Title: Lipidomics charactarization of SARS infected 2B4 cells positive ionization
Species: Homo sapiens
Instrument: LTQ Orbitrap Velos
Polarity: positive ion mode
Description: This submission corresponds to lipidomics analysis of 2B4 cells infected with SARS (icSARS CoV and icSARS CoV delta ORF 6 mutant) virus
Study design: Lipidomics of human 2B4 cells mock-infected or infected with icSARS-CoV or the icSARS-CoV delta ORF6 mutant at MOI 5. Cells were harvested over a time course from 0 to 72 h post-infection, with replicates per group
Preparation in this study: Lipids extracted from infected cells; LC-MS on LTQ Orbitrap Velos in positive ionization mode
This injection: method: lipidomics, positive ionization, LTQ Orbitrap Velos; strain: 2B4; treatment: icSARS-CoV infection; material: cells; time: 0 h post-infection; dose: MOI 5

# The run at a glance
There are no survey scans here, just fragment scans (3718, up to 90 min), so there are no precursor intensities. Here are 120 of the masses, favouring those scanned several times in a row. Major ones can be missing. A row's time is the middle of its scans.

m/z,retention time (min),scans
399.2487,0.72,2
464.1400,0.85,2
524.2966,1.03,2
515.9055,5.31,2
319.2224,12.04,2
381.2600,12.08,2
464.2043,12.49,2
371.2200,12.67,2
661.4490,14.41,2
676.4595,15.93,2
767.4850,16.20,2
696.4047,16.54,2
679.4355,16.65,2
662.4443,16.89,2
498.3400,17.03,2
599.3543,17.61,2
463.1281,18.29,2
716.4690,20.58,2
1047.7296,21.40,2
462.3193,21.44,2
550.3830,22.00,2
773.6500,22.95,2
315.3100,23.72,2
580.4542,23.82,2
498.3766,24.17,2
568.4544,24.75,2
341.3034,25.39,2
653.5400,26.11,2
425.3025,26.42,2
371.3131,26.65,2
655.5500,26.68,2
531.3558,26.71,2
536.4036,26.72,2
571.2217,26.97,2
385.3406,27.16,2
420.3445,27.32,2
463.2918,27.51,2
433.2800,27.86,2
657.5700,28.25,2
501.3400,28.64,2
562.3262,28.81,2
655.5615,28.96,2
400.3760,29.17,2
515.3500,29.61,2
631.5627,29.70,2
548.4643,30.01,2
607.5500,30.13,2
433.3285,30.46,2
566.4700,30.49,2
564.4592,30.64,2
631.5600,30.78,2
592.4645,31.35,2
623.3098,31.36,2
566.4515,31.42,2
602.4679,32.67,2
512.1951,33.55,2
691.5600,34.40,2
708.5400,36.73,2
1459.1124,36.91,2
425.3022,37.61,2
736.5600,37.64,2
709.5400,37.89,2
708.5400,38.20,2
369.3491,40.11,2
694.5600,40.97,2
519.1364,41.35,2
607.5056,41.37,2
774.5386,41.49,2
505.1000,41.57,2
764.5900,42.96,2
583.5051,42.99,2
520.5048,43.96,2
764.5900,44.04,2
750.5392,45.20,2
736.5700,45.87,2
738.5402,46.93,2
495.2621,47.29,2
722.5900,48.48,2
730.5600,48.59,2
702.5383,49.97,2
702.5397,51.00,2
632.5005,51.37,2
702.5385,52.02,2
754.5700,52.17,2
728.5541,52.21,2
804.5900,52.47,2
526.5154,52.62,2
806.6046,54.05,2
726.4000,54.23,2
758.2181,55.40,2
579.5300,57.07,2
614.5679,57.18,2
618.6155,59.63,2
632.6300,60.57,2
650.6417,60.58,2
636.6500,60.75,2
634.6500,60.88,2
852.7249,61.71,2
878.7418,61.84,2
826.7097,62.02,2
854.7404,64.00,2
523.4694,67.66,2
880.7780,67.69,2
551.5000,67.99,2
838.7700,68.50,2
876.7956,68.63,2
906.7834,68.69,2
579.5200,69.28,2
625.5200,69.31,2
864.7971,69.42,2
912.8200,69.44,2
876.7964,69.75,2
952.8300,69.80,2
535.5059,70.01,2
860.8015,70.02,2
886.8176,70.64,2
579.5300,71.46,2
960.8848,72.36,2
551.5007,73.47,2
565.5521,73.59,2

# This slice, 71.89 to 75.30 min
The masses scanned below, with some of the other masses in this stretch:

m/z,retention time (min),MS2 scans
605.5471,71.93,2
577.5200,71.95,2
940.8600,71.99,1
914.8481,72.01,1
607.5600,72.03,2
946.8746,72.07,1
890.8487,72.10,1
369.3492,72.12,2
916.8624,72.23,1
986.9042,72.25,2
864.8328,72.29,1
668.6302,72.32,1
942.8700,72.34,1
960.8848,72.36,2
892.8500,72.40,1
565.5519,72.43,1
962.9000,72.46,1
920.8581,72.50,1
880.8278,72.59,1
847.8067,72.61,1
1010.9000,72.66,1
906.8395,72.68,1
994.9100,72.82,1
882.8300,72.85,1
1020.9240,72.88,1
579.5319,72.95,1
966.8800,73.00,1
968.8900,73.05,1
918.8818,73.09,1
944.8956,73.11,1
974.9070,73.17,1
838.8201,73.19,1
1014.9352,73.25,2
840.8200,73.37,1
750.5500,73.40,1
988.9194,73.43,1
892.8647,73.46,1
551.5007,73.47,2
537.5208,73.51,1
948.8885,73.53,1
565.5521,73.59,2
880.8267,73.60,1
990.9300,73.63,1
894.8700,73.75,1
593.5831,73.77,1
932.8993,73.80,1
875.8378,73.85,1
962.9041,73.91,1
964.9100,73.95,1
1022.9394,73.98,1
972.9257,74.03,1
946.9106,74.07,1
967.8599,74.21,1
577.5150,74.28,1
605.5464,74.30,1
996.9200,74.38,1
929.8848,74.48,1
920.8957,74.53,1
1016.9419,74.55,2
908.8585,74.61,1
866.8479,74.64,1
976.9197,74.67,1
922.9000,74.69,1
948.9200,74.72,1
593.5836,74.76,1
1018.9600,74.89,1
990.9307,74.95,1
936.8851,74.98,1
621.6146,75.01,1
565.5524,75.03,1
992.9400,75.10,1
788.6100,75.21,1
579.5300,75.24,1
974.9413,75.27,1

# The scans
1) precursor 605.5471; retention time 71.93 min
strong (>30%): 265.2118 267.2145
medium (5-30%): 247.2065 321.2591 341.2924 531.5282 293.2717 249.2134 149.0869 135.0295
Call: Best ion formula, uncertain: C39H73O4+.

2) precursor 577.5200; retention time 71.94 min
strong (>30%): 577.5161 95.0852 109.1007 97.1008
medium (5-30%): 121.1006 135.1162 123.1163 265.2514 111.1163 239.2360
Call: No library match. No formula scored well. Low-mass fragments fit 135.1162 C10H15+, 123.1163 C9H15+, 121.1006 C9H13+, 111.1163 C8H15+, 109.1007 C8H13+, 97.1008 C7H13+, 95.0852 C7H11+.

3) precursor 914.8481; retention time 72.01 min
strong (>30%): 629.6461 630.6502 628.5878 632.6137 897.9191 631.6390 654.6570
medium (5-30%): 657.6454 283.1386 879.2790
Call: Best ion formula, uncertain: C59H112NO5+.

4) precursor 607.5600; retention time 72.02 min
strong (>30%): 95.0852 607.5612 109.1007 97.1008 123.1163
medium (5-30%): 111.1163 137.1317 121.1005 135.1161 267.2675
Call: The ion is C39H75O4+. Likely class: Glycerolipids.
Peak formulas, by exact mass:
- 95.0852: C7H11+
- 97.1008: C7H13+
- 109.1007: C8H13+
- 111.1163: C8H15+
- 121.1005: C9H13+
- 123.1163: C9H15+
- 135.1161: C10H15+
- 137.1317: C10H17+
- 267.2675: C18H35O+
- 607.5612: C39H75O4+ (precursor)

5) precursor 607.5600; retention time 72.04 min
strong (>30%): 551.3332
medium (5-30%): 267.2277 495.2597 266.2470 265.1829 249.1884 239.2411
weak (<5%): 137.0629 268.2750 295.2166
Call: The ion is C39H75O4+. A better scan would help confirm this.

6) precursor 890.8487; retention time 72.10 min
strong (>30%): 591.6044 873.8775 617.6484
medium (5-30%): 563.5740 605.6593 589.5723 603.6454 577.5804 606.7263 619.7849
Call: Best ion formula, uncertain: C57H112NO5+.
Ranked candidates for C57H111NO5 [M+H]+:
- CCCCCCCCCCCCCCCCCCC(O)C(CO)NC(=O)CCCCCCCCCC=CCCCCCCOC(=O)CCCCCCCCCCCCCCCCC: 0.07
- CCCCCCCCCCCCCCCCCCCCCCCCC(O)C(CO)NC(=O)CCCC=CCCCCCCOC(=O)CCCCCCCCCCCCCCCCC: 0.06
- CCCCCCCCCCCCCCCCCCCCCC(O)C(CO)NC(=O)CCCCCCCC=CCCCCCOC(=O)CCCCCCCCCCCCCCCCC: 0.06
- CCCCCCCCCCCCCCCCCC(=O)OCCCCCCCCCCCCC=CCCCCCCCCCC(=O)NC(CO)C(O)CCCCCCCCCCCC: 0.04
- CCCCCCCCCCCCCCCCCC(=O)OCCCCCCCCCC=CCCCCCCCC(=O)NC(CO)C(O)CCCCCCCCCCCCCCCCC: 0.04
- none of these: 0.73
Peak formulas, by exact mass:
- 563.5740: C38H75O2+
- 591.6044: C40H79O2+
- 605.6593: C42H85O+

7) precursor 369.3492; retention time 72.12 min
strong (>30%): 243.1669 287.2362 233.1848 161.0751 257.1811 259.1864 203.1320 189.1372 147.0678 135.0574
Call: The ion is C27H45+. A better scan would help confirm this. Some main peaks are unassigned, so the spectrum may be mixed.

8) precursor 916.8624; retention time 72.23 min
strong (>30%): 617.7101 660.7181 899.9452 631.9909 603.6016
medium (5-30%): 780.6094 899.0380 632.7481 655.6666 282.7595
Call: Best ion formula, uncertain: C59H114NO5+. A better scan would help confirm this.

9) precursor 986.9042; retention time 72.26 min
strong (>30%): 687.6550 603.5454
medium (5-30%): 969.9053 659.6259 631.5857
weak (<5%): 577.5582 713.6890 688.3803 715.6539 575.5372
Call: The ion is C63H120NO6+. A better scan would help confirm this.

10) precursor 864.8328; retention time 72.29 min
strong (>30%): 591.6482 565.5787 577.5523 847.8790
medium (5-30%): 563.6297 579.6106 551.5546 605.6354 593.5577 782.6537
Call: Best ion formula, uncertain: C55H110NO5+.

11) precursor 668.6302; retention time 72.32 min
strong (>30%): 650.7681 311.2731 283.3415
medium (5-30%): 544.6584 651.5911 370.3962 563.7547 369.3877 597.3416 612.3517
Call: Best ion formula, uncertain: C45H82NO2+. A better scan would help confirm this. Some main peaks are unassigned, so the spectrum may be mixed.

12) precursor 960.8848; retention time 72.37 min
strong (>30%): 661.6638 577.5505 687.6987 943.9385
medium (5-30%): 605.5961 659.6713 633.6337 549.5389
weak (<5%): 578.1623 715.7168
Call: The ion is C61H118NO6+. A better scan would help confirm this.

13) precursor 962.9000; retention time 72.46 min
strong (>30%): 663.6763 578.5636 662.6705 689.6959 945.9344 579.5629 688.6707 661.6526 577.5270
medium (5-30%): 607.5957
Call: Best ion formula, uncertain: C61H120NO6+. A better scan would help confirm this.

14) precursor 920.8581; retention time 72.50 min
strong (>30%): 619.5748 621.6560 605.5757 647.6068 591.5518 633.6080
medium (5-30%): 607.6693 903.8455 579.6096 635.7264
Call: Best ion formula, uncertain: C58H114NO6+.

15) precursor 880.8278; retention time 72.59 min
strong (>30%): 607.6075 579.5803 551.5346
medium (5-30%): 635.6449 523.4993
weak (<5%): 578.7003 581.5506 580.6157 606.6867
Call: The ion is C55H110NO6+.

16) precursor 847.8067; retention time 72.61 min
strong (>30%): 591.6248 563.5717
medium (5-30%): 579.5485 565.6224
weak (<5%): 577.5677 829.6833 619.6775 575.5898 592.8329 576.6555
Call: Best ion formula, uncertain: C55H107O5+. A better scan would help confirm this.

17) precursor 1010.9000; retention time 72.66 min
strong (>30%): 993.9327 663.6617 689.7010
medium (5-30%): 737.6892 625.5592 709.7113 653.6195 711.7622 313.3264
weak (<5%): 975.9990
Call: Best ion formula, uncertain: C65H120NO6+. A better scan would help confirm this.
Peak formulas, by exact mass:
- 653.6195: C45H81O2+
- 663.6617: C44H87O3+

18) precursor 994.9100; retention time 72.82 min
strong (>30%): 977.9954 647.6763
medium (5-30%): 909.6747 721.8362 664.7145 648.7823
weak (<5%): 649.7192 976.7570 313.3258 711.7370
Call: Best ion formula, uncertain: C65H120NO5+. Another ion of the same compound would help confirm this. Some main peaks are unassigned, so the spectrum may be mixed.

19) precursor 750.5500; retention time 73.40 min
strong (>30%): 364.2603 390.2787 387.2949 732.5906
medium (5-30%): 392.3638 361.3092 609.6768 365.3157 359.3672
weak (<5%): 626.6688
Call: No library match. Ranked ion formulas (unconfirmed): C43H76NO9+ 0.10.

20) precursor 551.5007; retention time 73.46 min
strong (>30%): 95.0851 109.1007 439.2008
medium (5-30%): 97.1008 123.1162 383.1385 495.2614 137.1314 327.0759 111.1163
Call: The ion is C35H67O4+. Likely class: Glycerolipids.
Peak formulas, by exact mass:
- 95.0851: C7H11+
- 97.1008: C7H13+
- 109.1007: C8H13+
- 111.1163: C8H15+
- 123.1162: C9H15+
- 137.1314: C10H17+

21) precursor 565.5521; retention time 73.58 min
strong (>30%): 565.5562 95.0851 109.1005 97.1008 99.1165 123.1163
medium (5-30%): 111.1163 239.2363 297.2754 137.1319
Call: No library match. Ranked ion formulas (unconfirmed): C37H73O3+ 0.78. If right, neutral C37H72O3, [M+H]+. If C37H73O3+: fragment formulas: 239.2363 C16H31O+, 137.1319 C10H17+, 123.1163 C9H15+, 111.1163 C8H15+, 109.1005 C8H13+, 99.1165 C7H15+, 97.1008 C7H13+, 95.0851 C7H11+.

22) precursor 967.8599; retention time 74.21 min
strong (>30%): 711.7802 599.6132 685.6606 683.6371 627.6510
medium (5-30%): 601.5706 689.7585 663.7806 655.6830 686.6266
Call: The ion is C61H116NaO6+. A better scan would help confirm this.

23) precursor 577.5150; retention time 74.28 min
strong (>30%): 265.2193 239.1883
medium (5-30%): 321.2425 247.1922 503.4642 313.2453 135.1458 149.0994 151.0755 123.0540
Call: The ion is C37H69O4+. A better scan would help confirm this.

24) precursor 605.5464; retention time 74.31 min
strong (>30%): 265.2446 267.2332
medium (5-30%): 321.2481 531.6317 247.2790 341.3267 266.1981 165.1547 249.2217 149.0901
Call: Best ion formula, uncertain: C39H73O4+. A better scan would help confirm this.

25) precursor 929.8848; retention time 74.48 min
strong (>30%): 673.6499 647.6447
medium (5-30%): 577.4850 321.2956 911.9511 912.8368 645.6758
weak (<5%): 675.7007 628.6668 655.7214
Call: Best ion formula, uncertain: C61H117O5+.

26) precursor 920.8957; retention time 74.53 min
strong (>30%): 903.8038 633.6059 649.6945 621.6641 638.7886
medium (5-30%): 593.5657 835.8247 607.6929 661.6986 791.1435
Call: Best ion formula, uncertain: C59H118NO5+.

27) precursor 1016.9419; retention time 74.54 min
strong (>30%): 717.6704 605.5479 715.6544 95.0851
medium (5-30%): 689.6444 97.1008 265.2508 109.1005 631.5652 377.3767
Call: Best ion formula, uncertain: C65H124NO6+. What was isolated is the M+2 isotope of that ion.

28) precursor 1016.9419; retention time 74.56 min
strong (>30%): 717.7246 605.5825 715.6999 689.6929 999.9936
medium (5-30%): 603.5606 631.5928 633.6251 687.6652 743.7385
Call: Best ion formula, uncertain: C65H124NO6+. What was isolated is the M+2 isotope of that ion.

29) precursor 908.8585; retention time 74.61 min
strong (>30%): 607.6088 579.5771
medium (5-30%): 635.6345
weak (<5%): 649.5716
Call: The ion is C57H114NO6+. A better scan would help confirm this.

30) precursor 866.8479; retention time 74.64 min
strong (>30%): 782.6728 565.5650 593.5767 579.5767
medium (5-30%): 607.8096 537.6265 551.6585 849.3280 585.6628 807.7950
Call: Best ion formula, uncertain: C55H112NO5+.

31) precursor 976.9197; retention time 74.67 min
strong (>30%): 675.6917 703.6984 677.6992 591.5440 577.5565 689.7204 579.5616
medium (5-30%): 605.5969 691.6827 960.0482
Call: Best ion formula, uncertain: C62H122NO6+.

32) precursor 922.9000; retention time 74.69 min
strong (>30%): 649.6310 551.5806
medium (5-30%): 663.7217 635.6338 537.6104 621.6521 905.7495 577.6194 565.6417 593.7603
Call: Best ion formula, uncertain: C59H118NO5+. What was isolated is the M+2 isotope of that ion.

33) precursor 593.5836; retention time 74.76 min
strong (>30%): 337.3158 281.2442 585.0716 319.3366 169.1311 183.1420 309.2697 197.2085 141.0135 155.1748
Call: Best ion formula, uncertain: C39H77O3+. A better scan would help confirm this. Some main peaks are unassigned, so the spectrum may be mixed.

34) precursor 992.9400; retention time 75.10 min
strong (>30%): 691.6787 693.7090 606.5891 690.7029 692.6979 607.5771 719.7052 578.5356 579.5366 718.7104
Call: Best ion formula, uncertain: C63H124NO6+. What was isolated is the M+2 isotope of that ion.

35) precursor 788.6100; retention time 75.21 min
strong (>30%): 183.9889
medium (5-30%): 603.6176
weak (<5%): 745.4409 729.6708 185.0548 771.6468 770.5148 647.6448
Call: Best ion formula, uncertain: C44H87NO8P+. A better scan would help confirm this.

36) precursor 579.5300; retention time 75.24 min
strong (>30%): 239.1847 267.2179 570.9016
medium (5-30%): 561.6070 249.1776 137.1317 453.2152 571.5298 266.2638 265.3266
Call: Best ion formula, uncertain: C37H71O4+. A better scan would help confirm this.

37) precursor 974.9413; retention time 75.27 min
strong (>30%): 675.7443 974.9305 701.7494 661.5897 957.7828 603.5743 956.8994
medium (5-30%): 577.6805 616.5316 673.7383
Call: Best ion formula, uncertain: C63H124NO5+. A better scan would help confirm this.

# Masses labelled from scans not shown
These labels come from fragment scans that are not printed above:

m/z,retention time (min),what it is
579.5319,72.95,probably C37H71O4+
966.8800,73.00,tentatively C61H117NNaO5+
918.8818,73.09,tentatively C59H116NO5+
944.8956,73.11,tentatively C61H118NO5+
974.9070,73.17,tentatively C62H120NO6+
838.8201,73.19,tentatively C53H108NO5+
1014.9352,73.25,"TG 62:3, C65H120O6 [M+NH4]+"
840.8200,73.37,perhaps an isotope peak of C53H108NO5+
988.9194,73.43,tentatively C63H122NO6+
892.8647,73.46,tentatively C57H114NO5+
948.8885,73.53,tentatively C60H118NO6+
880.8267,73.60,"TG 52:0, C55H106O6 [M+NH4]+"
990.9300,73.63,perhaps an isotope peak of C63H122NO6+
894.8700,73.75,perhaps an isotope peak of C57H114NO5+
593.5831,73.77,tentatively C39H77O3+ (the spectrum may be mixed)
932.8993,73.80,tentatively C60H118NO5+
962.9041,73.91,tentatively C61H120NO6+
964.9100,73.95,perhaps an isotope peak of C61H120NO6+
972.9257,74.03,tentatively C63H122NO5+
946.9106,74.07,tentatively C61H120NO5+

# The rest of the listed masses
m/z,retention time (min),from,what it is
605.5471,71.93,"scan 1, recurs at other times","tentatively C39H73O4+ (perhaps background, or a peak's tail)"
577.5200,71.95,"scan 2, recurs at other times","not assigned (perhaps background, or a peak's tail)"
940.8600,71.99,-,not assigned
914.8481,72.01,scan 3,tentatively C59H112NO5+
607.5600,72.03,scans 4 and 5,C39H75O4+
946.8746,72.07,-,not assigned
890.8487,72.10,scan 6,tentatively C57H112NO5+
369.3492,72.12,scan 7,probably C27H45+ (the spectrum may be mixed)
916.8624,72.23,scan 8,tentatively C59H114NO5+
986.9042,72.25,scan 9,probably C63H120NO6+
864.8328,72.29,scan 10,tentatively C55H110NO5+
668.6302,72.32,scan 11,tentatively C45H82NO2+ (the spectrum may be mixed)
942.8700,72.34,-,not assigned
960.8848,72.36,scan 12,probably C61H118NO6+
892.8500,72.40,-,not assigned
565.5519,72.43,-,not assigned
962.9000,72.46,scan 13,tentatively C61H120NO6+
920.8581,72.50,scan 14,tentatively C58H114NO6+
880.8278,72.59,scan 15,probably C55H110NO6+
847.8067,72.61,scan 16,tentatively C55H107O5+
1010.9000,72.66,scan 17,tentatively C65H120NO6+
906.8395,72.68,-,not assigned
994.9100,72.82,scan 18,tentatively C65H120NO5+ (the spectrum may be mixed)
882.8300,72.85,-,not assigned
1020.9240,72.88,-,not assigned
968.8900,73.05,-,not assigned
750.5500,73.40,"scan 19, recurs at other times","not assigned (perhaps background, or a peak's tail)"
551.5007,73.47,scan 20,C35H67O4+
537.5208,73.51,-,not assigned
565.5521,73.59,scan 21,not assigned
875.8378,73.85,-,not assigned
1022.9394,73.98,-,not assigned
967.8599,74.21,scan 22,probably C61H116NaO6+
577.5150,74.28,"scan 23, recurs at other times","probably C37H69O4+ (perhaps background, or a peak's tail)"
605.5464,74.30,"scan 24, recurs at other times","tentatively C39H73O4+ (perhaps background, or a peak's tail)"
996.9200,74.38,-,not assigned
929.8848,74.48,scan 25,tentatively C61H117O5+
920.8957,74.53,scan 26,tentatively C59H118NO5+
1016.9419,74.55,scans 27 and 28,perhaps an isotope peak of C65H124NO6+
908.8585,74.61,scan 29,probably C57H114NO6+
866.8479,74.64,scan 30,tentatively C55H112NO5+
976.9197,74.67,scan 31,tentatively C62H122NO6+
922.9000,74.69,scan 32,perhaps an isotope peak of C59H118NO5+
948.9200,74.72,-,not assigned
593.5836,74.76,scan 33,tentatively C39H77O3+ (the spectrum may be mixed)
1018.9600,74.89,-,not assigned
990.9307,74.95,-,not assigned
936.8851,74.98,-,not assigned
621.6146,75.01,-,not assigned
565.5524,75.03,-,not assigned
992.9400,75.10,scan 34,perhaps an isotope peak of C63H124NO6+
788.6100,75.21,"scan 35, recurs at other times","tentatively C44H87NO8P+ (perhaps background, or a peak's tail)"
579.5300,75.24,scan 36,tentatively C37H71O4+
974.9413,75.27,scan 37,tentatively C63H124NO5+